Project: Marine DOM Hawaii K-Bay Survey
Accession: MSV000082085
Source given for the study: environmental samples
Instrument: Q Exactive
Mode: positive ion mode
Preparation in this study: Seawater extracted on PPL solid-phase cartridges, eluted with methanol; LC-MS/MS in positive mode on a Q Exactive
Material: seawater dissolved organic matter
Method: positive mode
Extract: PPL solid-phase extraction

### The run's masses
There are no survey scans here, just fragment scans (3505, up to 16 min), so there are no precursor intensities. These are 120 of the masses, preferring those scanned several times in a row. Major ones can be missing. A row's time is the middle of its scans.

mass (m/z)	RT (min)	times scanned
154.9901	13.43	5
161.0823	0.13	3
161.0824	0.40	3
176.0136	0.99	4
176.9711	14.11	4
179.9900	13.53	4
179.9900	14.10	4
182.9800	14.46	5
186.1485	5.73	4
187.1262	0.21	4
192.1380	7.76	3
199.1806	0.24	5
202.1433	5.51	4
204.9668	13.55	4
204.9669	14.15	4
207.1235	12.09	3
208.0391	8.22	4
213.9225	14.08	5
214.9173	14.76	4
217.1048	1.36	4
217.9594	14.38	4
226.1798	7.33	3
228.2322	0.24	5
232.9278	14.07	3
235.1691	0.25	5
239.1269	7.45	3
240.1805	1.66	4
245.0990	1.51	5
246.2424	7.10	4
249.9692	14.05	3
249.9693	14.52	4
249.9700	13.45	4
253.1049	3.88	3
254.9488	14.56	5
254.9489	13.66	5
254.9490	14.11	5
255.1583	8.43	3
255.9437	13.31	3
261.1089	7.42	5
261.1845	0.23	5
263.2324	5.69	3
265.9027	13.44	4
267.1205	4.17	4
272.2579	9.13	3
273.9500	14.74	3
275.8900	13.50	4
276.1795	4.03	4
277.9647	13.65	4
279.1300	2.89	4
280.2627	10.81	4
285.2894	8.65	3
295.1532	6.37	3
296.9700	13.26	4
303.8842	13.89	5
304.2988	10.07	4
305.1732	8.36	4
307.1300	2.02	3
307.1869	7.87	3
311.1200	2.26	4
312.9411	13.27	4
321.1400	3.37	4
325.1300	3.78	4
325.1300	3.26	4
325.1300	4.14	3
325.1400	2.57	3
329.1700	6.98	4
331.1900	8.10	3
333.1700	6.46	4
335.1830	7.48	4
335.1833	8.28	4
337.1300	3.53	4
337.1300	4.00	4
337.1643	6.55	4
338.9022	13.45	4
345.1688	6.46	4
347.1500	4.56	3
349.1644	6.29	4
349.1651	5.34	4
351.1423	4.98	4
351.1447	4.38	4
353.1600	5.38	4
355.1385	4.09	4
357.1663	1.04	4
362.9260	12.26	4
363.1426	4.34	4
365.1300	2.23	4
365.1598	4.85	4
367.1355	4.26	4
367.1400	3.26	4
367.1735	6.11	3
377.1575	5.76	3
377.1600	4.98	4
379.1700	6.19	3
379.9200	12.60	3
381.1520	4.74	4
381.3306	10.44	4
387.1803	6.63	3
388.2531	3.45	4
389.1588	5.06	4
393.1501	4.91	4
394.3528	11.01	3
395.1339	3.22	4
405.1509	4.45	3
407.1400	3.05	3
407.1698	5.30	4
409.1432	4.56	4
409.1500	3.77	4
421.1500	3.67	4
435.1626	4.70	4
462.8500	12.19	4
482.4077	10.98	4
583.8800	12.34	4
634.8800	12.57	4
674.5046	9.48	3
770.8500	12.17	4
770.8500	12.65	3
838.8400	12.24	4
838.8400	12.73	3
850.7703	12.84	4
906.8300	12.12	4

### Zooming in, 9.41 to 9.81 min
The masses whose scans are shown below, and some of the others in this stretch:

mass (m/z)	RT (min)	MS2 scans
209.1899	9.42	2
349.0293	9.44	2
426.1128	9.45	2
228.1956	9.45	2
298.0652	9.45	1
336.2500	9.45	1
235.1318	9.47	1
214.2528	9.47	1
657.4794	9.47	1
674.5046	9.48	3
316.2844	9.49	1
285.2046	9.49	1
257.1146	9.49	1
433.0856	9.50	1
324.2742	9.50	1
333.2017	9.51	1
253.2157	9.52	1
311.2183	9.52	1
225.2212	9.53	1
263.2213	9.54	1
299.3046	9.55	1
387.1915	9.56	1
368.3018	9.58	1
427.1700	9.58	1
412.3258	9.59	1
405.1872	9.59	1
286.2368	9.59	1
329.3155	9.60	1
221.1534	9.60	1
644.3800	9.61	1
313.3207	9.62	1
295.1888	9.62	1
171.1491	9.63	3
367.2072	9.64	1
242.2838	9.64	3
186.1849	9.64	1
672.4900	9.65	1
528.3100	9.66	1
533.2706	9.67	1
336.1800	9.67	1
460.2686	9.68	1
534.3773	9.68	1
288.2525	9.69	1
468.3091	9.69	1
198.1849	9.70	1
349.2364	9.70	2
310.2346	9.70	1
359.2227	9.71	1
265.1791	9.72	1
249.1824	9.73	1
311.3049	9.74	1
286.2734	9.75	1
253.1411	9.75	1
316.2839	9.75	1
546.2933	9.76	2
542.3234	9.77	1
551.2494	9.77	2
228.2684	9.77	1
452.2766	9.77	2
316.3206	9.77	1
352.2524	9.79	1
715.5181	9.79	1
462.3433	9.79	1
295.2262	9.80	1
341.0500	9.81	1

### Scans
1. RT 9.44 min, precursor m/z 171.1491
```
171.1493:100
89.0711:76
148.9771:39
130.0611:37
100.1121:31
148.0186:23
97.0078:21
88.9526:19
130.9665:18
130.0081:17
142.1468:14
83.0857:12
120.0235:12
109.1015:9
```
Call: Ion C9H19N2O+, likely [M+H]+ of C9H18N2O; structure open.

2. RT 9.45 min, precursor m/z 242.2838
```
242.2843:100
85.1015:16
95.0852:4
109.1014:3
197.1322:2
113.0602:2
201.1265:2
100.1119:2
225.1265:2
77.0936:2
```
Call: Ion formula C16H36N+; adduct and structure open.

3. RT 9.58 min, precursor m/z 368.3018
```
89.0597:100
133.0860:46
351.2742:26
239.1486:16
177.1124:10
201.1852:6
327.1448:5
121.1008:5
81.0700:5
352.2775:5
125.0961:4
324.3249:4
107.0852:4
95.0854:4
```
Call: Ion C18H42NO6+, likely [M+NH4]+ of C18H38O6; structure open. Estimated probability 0.96. Likely class: Organooxygen compounds.
Annotated peaks: m/z 351.2742 C18H39O6+ loss of NH3 | m/z 239.1486 C10H23O6+ | m/z 201.1852 C12H25O2+ | m/z 177.1124 C8H17O4+ | m/z 133.0860 C6H13O3+ | m/z 125.0961 C8H13O+ | m/z 121.1008 C9H13+ | m/z 89.0597 C4H9O2+ | m/z 81.0700 C6H9+
Possible structures for C18H38O6 [M+NH4]+ (probability): 3,6,9,12,15-Pentaoxatricosan-1-ol, CCCCCCCCOCCOCCOCCOCCOCCO: 36% | none of these: 64%

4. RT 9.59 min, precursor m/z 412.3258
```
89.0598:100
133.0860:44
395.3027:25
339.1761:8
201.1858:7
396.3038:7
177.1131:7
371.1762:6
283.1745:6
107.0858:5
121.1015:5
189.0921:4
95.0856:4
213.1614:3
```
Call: Ion C20H46NO7+, likely [M+NH4]+ of C20H42O7; structure open. Estimated probability 0.96. Likely class: Organooxygen compounds.
Annotated peaks: m/z 395.3027 C20H43O7+ loss of NH3 | m/z 283.1745 C12H27O7+ | m/z 201.1858 C12H25O2+ | m/z 177.1131 C8H17O4+ | m/z 133.0860 C6H13O3+ | m/z 121.1015 C9H13+ | m/z 107.0858 C8H11+ | m/z 89.0598 C4H9O2+
Possible structures for C20H42O7 [M+NH4]+ (probability): CCCCCCCCOCCOCCOCCOCCOCCOCCO: 50% | none of these: 50%

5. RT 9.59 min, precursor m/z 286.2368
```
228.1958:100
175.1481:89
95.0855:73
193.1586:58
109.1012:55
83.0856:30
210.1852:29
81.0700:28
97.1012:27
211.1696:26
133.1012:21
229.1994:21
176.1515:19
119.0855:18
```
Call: Ion formula C16H32NO3+; adduct and structure open. Estimated probability 0.99.
Annotated peaks: m/z 228.1958 C13H26NO2+ loss of C3H6O | m/z 211.1696 C13H23O2+ loss of C3H9NO | m/z 210.1852 C13H24NO+ loss of C3H8O2 | m/z 193.1586 C13H21O+ | m/z 175.1481 C13H19+ | m/z 133.1012 C10H13+ | m/z 119.0855 C9H11+ | m/z 109.1012 C8H13+ | m/z 97.1012 C7H13+ | m/z 95.0855 C7H11+ | m/z 83.0856 C6H11+ | m/z 81.0700 C6H9+

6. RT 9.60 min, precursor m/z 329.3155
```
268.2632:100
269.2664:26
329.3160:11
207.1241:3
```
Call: [M+H]+ of C19H40N2O2; probably N,N-dimethyl-3-(tetradecanoylamino)propan-1-amine oxide, CCCCCCCCCCCCCC(=O)NCCC[N+](C)(C)[O-] or a near isomer. Estimated probability 0.71.
Annotated peaks: m/z 329.3160 precursor | m/z 268.2632 C17H34NO+ loss of C2H7NO

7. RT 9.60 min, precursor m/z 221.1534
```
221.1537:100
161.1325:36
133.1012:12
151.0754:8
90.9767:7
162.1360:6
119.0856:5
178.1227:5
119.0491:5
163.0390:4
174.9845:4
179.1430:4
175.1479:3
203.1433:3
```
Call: Ion formula C14H21O2+; adduct and structure open. Estimated probability 0.99.
Annotated peaks: m/z 221.1537 precursor | m/z 203.1433 C14H19O+ loss of H2O | m/z 179.1430 C12H19O+ loss of C2H2O | m/z 175.1479 C13H19+ loss of CH2O2 | m/z 161.1325 C12H17+ loss of C2H4O2 | m/z 151.0754 C9H11O2+ loss of C5H10 | m/z 133.1012 C10H13+ loss of C4H8O2 | m/z 119.0856 C9H11+ | m/z 119.0491 C8H7O+

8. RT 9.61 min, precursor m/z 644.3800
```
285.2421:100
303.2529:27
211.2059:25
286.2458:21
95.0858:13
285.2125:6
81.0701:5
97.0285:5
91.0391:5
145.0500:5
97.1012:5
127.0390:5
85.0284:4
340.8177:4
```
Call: Best ion formula, uncertain: C29H58NO14+.
Annotated peaks: m/z 303.2529 C17H35O4+ | m/z 285.2421 C17H33O3+ | m/z 211.2059 C14H27O+ | m/z 145.0500 C6H9O4+ | m/z 127.0390 C6H7O3+ | m/z 97.1012 C7H13+ | m/z 97.0285 C5H5O2+ | m/z 95.0858 C7H11+ | m/z 91.0391 C3H7O3+ | m/z 85.0284 C4H5O2+ | m/z 81.0701 C6H9+

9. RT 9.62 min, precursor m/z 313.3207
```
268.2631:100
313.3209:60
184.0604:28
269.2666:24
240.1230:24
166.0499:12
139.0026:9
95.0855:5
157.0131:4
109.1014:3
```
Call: Ion C19H41N2O+, likely [M+H]+ of C19H40N2O; structure open. Estimated probability 0.78.
Annotated peaks: m/z 313.3209 precursor | m/z 268.2631 C17H34NO+ loss of C2H7N | m/z 95.0855 C7H11+

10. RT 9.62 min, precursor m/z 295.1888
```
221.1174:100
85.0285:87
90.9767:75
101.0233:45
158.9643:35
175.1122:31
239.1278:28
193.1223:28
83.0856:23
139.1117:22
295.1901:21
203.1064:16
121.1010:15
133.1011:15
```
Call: Ion formula C17H27O4+; adduct and structure open. Estimated probability 0.93.
Annotated peaks: m/z 295.1901 precursor | m/z 239.1278 C13H19O4+ loss of C4H8 | m/z 221.1174 C13H17O3+ loss of C4H10O | m/z 193.1223 C12H17O2+ | m/z 175.1122 C12H15O+ | m/z 139.1117 C9H15O+ | m/z 133.1011 C10H13+ | m/z 121.1010 C9H13+ | m/z 101.0233 C4H5O3+ | m/z 85.0285 C4H5O2+ | m/z 83.0856 C6H11+

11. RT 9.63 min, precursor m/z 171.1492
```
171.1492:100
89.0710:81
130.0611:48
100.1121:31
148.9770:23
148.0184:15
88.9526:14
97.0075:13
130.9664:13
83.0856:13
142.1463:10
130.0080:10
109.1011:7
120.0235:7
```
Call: Ion C9H19N2O+, likely [M+H]+ of C9H18N2O; structure open.

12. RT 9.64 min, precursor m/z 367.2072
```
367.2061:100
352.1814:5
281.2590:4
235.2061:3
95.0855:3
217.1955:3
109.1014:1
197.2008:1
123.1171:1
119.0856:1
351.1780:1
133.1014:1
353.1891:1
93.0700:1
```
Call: By mass alone: 133.1014 C10H13+, 123.1171 C9H15+, 119.0856 C9H11+, 109.1014 C8H13+, 95.0855 C7H11+, 93.0700 C7H9+.

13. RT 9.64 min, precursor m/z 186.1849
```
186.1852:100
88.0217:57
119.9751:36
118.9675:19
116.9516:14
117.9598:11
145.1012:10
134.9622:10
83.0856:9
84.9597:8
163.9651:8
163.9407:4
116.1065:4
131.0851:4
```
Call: Best ion formula, uncertain: C11H24NO+. Much of the strong signal is not assigned to this ion.

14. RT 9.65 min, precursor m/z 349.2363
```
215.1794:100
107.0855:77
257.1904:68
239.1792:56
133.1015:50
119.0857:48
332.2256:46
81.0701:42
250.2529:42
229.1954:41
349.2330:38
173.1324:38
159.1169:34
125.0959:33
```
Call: Ion formula C21H33O4+; adduct and structure open. Estimated probability 1.00.
Annotated peaks: m/z 257.1904 C18H25O+ loss of C3H8O3 | m/z 239.1792 C18H23+ | m/z 229.1954 C17H25+ | m/z 215.1794 C16H23+ | m/z 173.1324 C13H17+ | m/z 159.1169 C12H15+ | m/z 133.1015 C10H13+ | m/z 125.0959 C8H13O+ | m/z 119.0857 C9H11+ | m/z 107.0855 C8H11+ | m/z 81.0701 C6H9+

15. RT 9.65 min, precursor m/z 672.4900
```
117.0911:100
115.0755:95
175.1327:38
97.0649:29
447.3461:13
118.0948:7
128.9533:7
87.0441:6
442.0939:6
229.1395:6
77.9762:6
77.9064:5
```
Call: Ion C33H70NO12+, likely [M+NH4]+ of C33H66O12; structure open. Estimated probability 0.83.
Annotated peaks: m/z 175.1327 C9H19O3+ | m/z 117.0911 C6H13O2+ | m/z 115.0755 C6H11O2+ | m/z 97.0649 C6H9O+ | m/z 87.0441 C4H7O2+
Possible structures for C33H66O12 [M+NH4]+ (probability): CC(O)COC(C)COC(C)COC(C)COC(C)COC(C)COC(C)COC(C)COC(C)COC(C)COCC1CO1 (in silico): 13% | none of these: 87%

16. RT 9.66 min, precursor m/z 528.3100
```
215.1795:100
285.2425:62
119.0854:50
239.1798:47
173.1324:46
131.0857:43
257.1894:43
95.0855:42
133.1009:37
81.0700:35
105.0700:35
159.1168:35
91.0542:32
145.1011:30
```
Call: Formula candidates: C34H42NO4+, score 0.29; C27H47NO7P+, score 0.11. By mass alone: 173.1324 C13H17+, 159.1168 C12H15+, 145.1011 C11H13+, 133.1009 C10H13+, 131.0857 C10H11+, 119.0854 C9H11+, 105.0700 C8H9+, 95.0855 C7H11+, 91.0542 C7H7+, 81.0700 C6H9+.

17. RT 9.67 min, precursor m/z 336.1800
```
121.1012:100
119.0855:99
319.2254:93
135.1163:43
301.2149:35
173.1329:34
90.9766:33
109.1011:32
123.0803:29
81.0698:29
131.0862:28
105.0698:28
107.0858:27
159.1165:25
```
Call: By mass alone: 173.1329 C13H17+, 159.1165 C12H15+, 135.1163 C10H15+, 131.0862 C10H11+, 121.1012 C9H13+, 119.0855 C9H11+, 109.1011 C8H13+, 107.0858 C8H11+, 105.0698 C8H9+, 81.0698 C6H9+.

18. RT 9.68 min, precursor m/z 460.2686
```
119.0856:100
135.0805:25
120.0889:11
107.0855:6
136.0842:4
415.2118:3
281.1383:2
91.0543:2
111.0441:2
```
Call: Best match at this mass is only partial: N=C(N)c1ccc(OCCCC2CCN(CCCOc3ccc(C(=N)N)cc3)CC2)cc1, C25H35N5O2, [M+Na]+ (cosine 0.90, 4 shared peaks). By mass alone: 119.0856 C9H11+, 107.0855 C8H11+.

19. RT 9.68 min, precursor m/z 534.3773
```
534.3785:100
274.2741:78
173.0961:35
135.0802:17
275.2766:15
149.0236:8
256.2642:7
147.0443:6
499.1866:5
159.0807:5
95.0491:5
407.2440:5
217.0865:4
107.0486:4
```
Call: Formula candidates: C31H52NO6+, score 0.49.

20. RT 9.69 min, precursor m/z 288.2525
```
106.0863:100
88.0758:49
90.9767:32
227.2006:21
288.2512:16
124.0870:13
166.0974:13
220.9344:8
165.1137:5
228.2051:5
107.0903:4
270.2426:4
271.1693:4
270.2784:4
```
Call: Lauryl diethanolamide, CCCCCCCCCCCC(=O)N(CCO)CCO or a close isomer (C16H33NO3, [M+H]+). Estimated probability 0.92. Likely class: Fatty Acyls.
Annotated peaks: m/z 288.2512 precursor | m/z 270.2426 C16H32NO2+ loss of H2O | m/z 227.2006 C14H27O2+ loss of C2H7NO | m/z 106.0863 C4H12NO2+ | m/z 88.0758 C4H10NO+

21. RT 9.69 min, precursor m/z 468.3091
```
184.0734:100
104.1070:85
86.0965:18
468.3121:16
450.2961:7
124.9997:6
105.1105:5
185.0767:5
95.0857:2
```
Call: [M+H]+ of LPC 14:0, C22H46NO7P (rule-based lipid annotation).
Annotated peaks: m/z 468.3121 precursor | m/z 450.2961 C22H45NO6P+ loss of H2O | m/z 184.0734 C5H15NO4P+ | m/z 124.9997 C2H6O4P+ | m/z 104.1070 C5H14NO+ | m/z 86.0965 C5H12N+

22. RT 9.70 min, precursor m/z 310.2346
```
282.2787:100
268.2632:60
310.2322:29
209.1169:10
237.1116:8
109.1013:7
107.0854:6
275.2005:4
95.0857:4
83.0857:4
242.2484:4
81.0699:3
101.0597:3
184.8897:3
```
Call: Elutes with scan 20, and together they fit one molecule, C16H33NO3, as [M+H]+ there and [M+Na]+ here. So this ion is probably C16H33NNaO3+.

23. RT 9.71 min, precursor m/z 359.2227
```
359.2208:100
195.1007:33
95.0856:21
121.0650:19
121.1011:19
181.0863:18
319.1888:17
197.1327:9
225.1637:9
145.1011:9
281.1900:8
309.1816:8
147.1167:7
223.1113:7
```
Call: Best ion formula, uncertain: C22H31O4+. Estimated probability 0.84.
Annotated peaks: m/z 359.2208 precursor | m/z 319.1888 C19H27O4+ loss of C3H4 | m/z 281.1900 C20H25O+ loss of C2H6O3 | m/z 225.1637 C17H21+ | m/z 197.1327 C15H17+ | m/z 195.1007 C11H15O3+ | m/z 181.0863 C10H13O3+ | m/z 147.1167 C11H15+ | m/z 145.1011 C11H13+ | m/z 121.1011 C9H13+ | m/z 121.0650 C8H9O+ | m/z 95.0856 C7H11+

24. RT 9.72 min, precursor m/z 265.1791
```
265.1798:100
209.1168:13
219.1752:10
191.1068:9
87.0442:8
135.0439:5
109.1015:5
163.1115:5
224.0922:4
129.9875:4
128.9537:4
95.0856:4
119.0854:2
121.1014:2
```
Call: Ion C16H25O3+, likely [M+H]+ of C16H24O3; structure open. Estimated probability 0.93.
Annotated peaks: m/z 265.1798 precursor | m/z 219.1752 C15H23O+ loss of CH2O2 | m/z 209.1168 C12H17O3+ loss of C4H8 | m/z 191.1068 C12H15O2+ loss of C4H10O | m/z 163.1115 C11H15O+ | m/z 135.0439 C8H7O2+ | m/z 121.1014 C9H13+ | m/z 119.0854 C9H11+ | m/z 109.1015 C8H13+ | m/z 95.0856 C7H11+ | m/z 87.0442 C4H7O2+
Possible structures for C16H24O3 [M+H]+ (probability): 2-(3,5-ditert-butyl-4-hydroxyphenyl)acetic acid, CC(C)(C)c1cc(CC(=O)O)cc(C(C)(C)C)c1O: 10% | none of these: 90%

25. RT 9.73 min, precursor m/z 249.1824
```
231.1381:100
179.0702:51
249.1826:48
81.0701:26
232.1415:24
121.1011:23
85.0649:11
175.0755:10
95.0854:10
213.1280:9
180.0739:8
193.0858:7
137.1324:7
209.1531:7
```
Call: Ion formula C14H26NaO2+; adduct and structure open. Another ion of the same compound would help confirm this.

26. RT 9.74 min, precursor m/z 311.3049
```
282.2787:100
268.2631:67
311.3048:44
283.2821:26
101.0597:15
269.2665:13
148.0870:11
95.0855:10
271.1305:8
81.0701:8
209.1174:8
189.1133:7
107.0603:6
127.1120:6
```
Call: Best ion formula, uncertain: C19H39N2O+. Estimated probability 0.59.
Annotated peaks: m/z 311.3048 precursor | m/z 282.2787 C18H36NO+ loss of CH3N | m/z 268.2631 C17H34NO+ loss of C2H5N | m/z 127.1120 C8H15O+ | m/z 95.0855 C7H11+ | m/z 81.0701 C6H9+

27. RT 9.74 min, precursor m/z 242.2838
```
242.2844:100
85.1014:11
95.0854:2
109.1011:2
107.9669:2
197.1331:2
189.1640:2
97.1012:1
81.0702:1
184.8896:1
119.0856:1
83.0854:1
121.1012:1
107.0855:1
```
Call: Ion formula C16H36N+; adduct and structure open. Estimated probability 0.97. Likely class: Organonitrogen compounds.
Annotated peaks: m/z 242.2844 precursor | m/z 97.1012 C7H13+ | m/z 85.1014 C6H13+ | m/z 83.0854 C6H11+

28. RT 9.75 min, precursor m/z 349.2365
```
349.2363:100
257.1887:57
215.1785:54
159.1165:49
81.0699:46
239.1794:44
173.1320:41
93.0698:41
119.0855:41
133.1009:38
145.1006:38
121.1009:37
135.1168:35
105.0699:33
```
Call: Ion formula C21H33O4+; adduct and structure open. Estimated probability 1.00.
Annotated peaks: m/z 349.2363 precursor | m/z 257.1887 C18H25O+ loss of C3H8O3 | m/z 239.1794 C18H23+ | m/z 215.1785 C16H23+ | m/z 173.1320 C13H17+ | m/z 159.1165 C12H15+ | m/z 145.1006 C11H13+ | m/z 135.1168 C10H15+ | m/z 133.1009 C10H13+ | m/z 121.1009 C9H13+ | m/z 119.0855 C9H11+ | m/z 105.0699 C8H9+ | m/z 93.0698 C7H9+ | m/z 81.0699 C6H9+

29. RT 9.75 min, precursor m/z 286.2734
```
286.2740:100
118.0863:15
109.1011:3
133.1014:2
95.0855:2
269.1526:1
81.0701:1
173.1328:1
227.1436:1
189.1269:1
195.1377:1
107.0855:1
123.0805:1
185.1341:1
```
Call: Ion C17H36NO2+, likely [M+H]+ of C17H35NO2; structure open. Estimated probability 0.74. Likely class: Carboxylic acids and derivatives.
Annotated peaks: m/z 286.2740 precursor | m/z 133.1014 C10H13+ | m/z 123.0805 C8H11O+ | m/z 118.0863 C5H12NO2+ | m/z 109.1011 C8H13+ | m/z 107.0855 C8H11+ | m/z 95.0855 C7H11+ | m/z 81.0701 C6H9+

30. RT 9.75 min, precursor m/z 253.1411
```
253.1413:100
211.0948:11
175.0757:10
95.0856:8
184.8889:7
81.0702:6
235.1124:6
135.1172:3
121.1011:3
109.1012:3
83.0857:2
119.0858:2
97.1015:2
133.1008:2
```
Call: Ion C12H22NaO4+, likely [M+Na]+ of C12H22O4; structure open. Estimated probability 0.96.
Annotated peaks: m/z 253.1413 precursor | m/z 211.0948 C9H16NaO4+ loss of C3H6 | m/z 135.1172 C10H15+ | m/z 133.1008 C10H13+ | m/z 121.1011 C9H13+ | m/z 119.0858 C9H11+ | m/z 109.1012 C8H13+ | m/z 97.1015 C7H13+ | m/z 95.0856 C7H11+ | m/z 83.0857 C6H11+ | m/z 81.0702 C6H9+
Possible structures for C12H22O4 [M+Na]+ (probability): Diisopropyl adipate, CC(C)OC(=O)CCCCC(=O)OC(C)C: 11% | none of these: 89%

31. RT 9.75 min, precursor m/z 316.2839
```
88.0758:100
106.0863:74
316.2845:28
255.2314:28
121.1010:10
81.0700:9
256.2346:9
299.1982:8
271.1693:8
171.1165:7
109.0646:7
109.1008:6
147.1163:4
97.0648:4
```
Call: Ion C18H38NO3+, likely [M+H]+ of C18H37NO3; structure open. Estimated probability 0.92. Likely class: Fatty Acyls.
Annotated peaks: m/z 316.2845 precursor | m/z 255.2314 C16H31O2+ loss of C2H7NO | m/z 121.1010 C9H13+ | m/z 109.1008 C8H13+ | m/z 109.0646 C7H9O+ | m/z 106.0863 C4H12NO2+ | m/z 88.0758 C4H10NO+ | m/z 81.0700 C6H9+

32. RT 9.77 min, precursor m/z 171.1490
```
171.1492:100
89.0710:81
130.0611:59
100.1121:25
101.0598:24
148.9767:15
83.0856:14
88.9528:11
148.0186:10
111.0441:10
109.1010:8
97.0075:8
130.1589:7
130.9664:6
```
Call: Ion C9H19N2O+, likely [M+H]+ of C9H18N2O; structure open.

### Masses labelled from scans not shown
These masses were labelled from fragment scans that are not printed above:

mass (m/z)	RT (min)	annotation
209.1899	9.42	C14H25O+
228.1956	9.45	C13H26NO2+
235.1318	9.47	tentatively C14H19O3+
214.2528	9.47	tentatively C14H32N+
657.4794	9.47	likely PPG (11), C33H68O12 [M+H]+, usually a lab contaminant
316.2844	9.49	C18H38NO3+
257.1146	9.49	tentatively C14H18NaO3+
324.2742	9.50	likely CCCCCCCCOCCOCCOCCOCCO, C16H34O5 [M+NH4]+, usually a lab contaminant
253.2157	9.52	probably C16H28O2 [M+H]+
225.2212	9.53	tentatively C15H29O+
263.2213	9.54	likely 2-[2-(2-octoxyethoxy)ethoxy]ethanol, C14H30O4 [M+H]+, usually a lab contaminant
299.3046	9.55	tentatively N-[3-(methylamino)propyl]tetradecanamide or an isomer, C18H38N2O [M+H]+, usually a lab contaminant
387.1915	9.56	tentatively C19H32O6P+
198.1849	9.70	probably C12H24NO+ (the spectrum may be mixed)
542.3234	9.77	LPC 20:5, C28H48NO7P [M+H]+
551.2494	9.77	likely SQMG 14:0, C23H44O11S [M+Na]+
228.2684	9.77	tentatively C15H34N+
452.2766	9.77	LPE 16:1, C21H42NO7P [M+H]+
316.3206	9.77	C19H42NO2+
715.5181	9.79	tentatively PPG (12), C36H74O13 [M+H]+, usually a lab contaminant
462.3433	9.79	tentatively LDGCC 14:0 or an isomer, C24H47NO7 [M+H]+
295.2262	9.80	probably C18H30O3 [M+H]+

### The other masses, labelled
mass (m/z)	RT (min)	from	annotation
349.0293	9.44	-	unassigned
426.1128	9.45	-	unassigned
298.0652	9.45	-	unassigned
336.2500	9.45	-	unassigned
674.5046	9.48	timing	probably [M+NH4]+ of the molecule that gives 657.4794 (likely PPG (11)), usually a lab contaminant
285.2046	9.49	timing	probably [M+Na]+ of the molecule that gives 263.2213 (likely 2-[2-(2-octoxyethoxy)ethoxy]ethanol), usually a lab contaminant
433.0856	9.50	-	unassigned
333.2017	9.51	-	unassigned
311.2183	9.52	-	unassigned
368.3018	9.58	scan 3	probably C18H38O6 [M+NH4]+
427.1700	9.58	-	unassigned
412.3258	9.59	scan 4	probably C20H42O7 [M+NH4]+
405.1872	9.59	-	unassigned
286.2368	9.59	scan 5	C16H32NO3+
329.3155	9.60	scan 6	likely N,N-dimethyl-3-(tetradecanoylamino)propan-1-amine oxide or an isomer, C19H40N2O2 [M+H]+, usually a lab contaminant
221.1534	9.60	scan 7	C14H21O2+
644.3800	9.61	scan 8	tentatively C29H58NO14+
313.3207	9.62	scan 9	probably C19H40N2O [M+H]+
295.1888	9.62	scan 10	C17H27O4+
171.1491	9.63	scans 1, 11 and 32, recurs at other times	probably C9H18N2O [M+H]+ (perhaps background, or a peak's tail)
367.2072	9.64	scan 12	unassigned
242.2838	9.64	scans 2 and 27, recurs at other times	probably C16H36N+ (perhaps background, or a peak's tail)
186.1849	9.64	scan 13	tentatively C11H24NO+ (the spectrum may be mixed)
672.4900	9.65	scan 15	probably C33H66O12 [M+NH4]+
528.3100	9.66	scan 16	unassigned
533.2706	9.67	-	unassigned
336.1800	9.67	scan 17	unassigned
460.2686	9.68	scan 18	unassigned
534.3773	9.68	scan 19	unassigned
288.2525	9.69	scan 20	Lauryl diethanolamide or an isomer, C16H33NO3 [M+H]+, usually a lab contaminant
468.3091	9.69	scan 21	LPC 14:0, C22H46NO7P [M+H]+
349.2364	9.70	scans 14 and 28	C21H33O4+
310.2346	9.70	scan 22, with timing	probably [M+Na]+ of the molecule that gives 288.2525 (Lauryl diethanolamide or an isomer), usually a lab contaminant
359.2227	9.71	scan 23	tentatively C22H31O4+
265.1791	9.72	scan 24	probably C16H24O3 [M+H]+
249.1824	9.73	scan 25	probably C14H26NaO2+
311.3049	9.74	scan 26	tentatively C19H39N2O+
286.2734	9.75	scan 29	probably C17H35NO2 [M+H]+
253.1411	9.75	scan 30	probably C12H22O4 [M+Na]+
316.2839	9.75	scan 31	probably C18H37NO3 [M+H]+
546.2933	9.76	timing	probably [M+NH4]+ of the molecule that gives 551.2494 (likely SQMG 14:0)
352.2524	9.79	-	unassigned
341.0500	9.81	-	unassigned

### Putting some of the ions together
- At 9.47 min, 2 masses probably come from one molecule, likely PPG (11) (C33H68O12), usually a lab contaminant: 657.4794 [M+H]+ and 674.5046 [M+NH4]+.
- At 9.54 min, 2 masses probably come from one molecule, likely 2-[2-(2-octoxyethoxy)ethoxy]ethanol (C14H30O4), usually a lab contaminant: 263.2213 [M+H]+ and 285.2046 [M+Na]+.
- At 9.69 min, 2 masses probably come from one molecule, Lauryl diethanolamide or an isomer (C16H33NO3), usually a lab contaminant: 288.2525 [M+H]+ and 310.2346 [M+Na]+.
- At 9.77 min, 2 masses probably come from one molecule, likely SQMG 14:0 (C23H44O11S): 551.2494 [M+Na]+ and 546.2933 [M+NH4]+.